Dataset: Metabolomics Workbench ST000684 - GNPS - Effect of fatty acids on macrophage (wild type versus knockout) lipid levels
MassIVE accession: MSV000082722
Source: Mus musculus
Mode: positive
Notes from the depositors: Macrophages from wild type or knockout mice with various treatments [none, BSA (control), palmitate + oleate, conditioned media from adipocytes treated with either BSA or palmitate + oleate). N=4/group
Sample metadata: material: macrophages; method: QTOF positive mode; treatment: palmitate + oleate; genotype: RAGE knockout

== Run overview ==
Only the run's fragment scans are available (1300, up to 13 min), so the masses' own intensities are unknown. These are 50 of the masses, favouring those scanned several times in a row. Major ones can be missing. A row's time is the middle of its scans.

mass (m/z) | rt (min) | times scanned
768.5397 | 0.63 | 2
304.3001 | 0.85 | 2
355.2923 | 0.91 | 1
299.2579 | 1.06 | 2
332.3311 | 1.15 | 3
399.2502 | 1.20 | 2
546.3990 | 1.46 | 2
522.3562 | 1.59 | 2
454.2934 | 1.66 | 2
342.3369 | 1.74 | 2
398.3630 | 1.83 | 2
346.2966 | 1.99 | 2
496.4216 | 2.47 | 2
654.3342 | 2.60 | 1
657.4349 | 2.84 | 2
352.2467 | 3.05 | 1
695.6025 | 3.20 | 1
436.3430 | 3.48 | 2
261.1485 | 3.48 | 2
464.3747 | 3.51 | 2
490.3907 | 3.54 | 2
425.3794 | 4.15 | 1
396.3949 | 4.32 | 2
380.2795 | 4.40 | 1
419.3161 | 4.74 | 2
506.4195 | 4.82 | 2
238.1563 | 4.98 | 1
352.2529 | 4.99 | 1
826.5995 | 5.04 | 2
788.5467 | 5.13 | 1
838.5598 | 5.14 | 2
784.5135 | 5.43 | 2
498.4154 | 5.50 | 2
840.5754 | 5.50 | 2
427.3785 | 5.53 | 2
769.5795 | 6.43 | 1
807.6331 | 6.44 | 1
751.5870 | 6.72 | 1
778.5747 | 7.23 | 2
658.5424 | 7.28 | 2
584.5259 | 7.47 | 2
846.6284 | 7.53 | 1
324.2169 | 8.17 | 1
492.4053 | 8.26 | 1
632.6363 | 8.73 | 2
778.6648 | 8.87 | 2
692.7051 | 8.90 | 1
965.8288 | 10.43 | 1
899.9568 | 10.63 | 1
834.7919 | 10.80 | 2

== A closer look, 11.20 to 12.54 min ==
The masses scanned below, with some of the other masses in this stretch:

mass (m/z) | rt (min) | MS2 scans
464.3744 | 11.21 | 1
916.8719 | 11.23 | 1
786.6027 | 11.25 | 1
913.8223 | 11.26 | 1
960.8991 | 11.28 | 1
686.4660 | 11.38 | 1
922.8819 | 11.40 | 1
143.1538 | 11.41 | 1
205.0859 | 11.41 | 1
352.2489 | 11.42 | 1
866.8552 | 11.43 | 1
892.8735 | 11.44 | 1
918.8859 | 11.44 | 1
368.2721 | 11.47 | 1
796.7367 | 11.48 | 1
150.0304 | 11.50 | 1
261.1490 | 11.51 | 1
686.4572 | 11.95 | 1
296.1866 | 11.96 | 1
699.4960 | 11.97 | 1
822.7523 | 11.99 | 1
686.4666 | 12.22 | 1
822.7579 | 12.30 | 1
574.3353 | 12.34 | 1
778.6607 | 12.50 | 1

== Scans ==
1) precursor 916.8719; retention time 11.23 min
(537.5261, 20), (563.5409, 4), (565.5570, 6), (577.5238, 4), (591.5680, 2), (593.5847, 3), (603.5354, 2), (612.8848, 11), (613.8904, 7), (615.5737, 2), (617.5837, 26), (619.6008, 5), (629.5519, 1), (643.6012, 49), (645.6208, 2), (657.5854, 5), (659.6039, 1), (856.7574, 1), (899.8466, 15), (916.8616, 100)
Likely formula C59H110O5 ([M+NH4]+, ion C59H114NO5+). Estimated probability 0.90. Class: Glycerolipids.
Peaks: 537.5261 C35H69O3+ | 563.5409 C37H71O3+ | 565.5570 C37H73O3+ | 593.5847 C39H77O3+ | 617.5837 C41H77O3+ | 619.6008 C41H79O3+ | 643.6012 C43H79O3+ | 899.8466 C59H111O5+ (loss of NH3) | 916.8616 precursor

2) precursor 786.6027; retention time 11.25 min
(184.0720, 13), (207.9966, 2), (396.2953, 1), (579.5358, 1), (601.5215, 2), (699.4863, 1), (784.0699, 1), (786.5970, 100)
Fragments are those of a phosphatidylcholine. Mass fits PC 36:2, C44H84NO8P, as [M+H]+. Only the total of carbons and double bonds is known.
Peaks: 579.5358 C37H71O4+ | 786.5970 precursor

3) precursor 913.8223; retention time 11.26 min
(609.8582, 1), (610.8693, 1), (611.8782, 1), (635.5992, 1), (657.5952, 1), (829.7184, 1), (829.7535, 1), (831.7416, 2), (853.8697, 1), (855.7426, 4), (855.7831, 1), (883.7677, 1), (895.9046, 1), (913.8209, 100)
Best ion formula, uncertain: C57H110NaO6+.
Peaks: 635.5992 C41H79O4+ | 855.7426 C53H100NaO6+ (loss of C4H10) | 883.7677 C55H104NaO6+ (loss of C2H6) | 913.8209 precursor

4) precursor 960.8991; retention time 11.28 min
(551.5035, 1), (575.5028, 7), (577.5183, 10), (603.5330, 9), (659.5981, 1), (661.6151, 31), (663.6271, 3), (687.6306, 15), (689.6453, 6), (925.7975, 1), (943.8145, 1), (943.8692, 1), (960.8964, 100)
Lipid: TG 58:2 (C61H114O6, [M+NH4]+). Only the total of carbons and double bonds is known.
Peaks: 575.5028 C37H67O4+ | 577.5183 C37H69O4+ | 603.5330 C39H71O4+ | 659.5981 C43H79O4+ | 661.6151 C43H81O4+ | 663.6271 C43H83O4+ | 687.6306 C45H83O4+ | 689.6453 C45H85O4+ | 943.8692 C61H115O6+ (loss of NH3) | 960.8964 precursor

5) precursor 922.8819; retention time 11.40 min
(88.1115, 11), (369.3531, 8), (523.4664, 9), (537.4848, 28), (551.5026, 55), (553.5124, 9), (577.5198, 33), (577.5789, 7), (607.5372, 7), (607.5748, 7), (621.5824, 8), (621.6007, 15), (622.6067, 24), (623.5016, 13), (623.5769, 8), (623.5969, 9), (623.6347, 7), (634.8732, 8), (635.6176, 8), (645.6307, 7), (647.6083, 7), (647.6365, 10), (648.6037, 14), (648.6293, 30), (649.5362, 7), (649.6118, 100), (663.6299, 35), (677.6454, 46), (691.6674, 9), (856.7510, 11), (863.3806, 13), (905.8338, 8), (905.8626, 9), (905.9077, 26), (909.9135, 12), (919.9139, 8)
Ion formula C58H116NO6+; adduct and structure open. Estimated probability 0.97. Class: Glycerolipids.
Peaks: 369.3531 C27H45+ | 537.4848 C34H65O4+ | 551.5026 C35H67O4+ | 621.5824 C40H77O4+ | 623.5969 C40H79O4+ | 623.6347 C41H83O3+ | 647.6365 C43H83O3+ | 648.6293 C42H82NO3+ | 649.6118 C42H81O4+ | 663.6299 C43H83O4+ | 677.6454 C44H85O4+

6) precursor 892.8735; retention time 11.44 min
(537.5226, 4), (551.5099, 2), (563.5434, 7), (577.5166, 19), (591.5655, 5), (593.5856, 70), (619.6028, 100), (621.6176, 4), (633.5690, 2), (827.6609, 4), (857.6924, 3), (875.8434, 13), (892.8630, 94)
Best ion formula, uncertain: C57H114NO5+.
Peaks: 593.5856 C39H77O3+ | 619.6028 C41H79O3+ | 875.8434 C57H111O5+ (loss of NH3) | 892.8630 precursor

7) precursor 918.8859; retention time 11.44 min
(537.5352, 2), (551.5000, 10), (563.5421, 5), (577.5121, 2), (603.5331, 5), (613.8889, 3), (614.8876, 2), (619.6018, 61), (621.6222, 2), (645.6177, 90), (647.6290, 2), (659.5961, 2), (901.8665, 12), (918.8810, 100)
Likely formula C59H112O5 ([M+NH4]+, ion C59H116NO5+). Estimated probability 0.96. Class: Glycerolipids.
Peaks: 551.5000 C35H67O4+ | 563.5421 C37H71O3+ | 619.6018 C41H79O3+ | 645.6177 C43H81O3+ | 918.8810 precursor

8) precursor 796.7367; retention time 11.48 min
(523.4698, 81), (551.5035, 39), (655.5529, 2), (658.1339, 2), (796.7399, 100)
triacylglycerol; TG 46:0; C49H94O6; [M+NH4]+. Only the total of carbons and double bonds is known.
Peaks: 523.4698 C33H63O4+ | 551.5035 C35H67O4+ | 796.7399 precursor

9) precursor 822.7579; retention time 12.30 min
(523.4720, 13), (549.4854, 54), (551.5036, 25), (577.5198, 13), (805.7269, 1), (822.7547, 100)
triacylglycerol; TG 48:1; C51H96O6; [M+NH4]+.
Peaks: 523.4720 C33H63O4+ | 549.4854 C35H65O4+ | 551.5036 C35H67O4+ | 577.5198 C37H69O4+ | 822.7547 precursor

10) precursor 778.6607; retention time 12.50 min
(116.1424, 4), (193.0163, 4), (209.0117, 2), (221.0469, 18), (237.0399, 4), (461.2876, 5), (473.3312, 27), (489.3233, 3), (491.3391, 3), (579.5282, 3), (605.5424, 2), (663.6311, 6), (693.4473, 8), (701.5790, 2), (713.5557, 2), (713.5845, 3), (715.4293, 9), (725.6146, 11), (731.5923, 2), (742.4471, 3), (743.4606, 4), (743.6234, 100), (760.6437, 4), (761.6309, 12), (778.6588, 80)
Mass differences fit NH3 to 761.6309, H2O + NH3 to 743.6234.

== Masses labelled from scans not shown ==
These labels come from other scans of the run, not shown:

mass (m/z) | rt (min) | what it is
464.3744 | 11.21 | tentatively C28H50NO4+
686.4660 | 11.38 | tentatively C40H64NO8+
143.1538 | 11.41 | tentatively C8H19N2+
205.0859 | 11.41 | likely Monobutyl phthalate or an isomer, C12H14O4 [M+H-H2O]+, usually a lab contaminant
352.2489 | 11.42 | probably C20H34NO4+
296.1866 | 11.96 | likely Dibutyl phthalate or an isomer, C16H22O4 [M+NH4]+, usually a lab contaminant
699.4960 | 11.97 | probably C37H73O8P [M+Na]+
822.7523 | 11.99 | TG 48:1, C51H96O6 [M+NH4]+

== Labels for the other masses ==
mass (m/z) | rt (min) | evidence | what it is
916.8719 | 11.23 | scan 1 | probably C59H110O5 [M+NH4]+
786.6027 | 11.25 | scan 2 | PC 36:2, C44H84NO8P [M+H]+
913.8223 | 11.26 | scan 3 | tentatively C57H110NaO6+
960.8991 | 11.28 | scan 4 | TG 58:2, C61H114O6 [M+NH4]+
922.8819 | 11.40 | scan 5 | C58H116NO6+
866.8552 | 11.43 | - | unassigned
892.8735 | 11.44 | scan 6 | tentatively C57H114NO5+
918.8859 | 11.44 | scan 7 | probably C59H112O5 [M+NH4]+
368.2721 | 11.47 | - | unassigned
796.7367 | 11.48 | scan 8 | TG 46:0, C49H94O6 [M+NH4]+
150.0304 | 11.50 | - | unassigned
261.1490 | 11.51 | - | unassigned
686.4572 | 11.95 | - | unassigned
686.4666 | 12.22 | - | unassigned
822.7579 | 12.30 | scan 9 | TG 48:1, C51H96O6 [M+NH4]+
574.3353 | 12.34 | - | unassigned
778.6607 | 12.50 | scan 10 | unassigned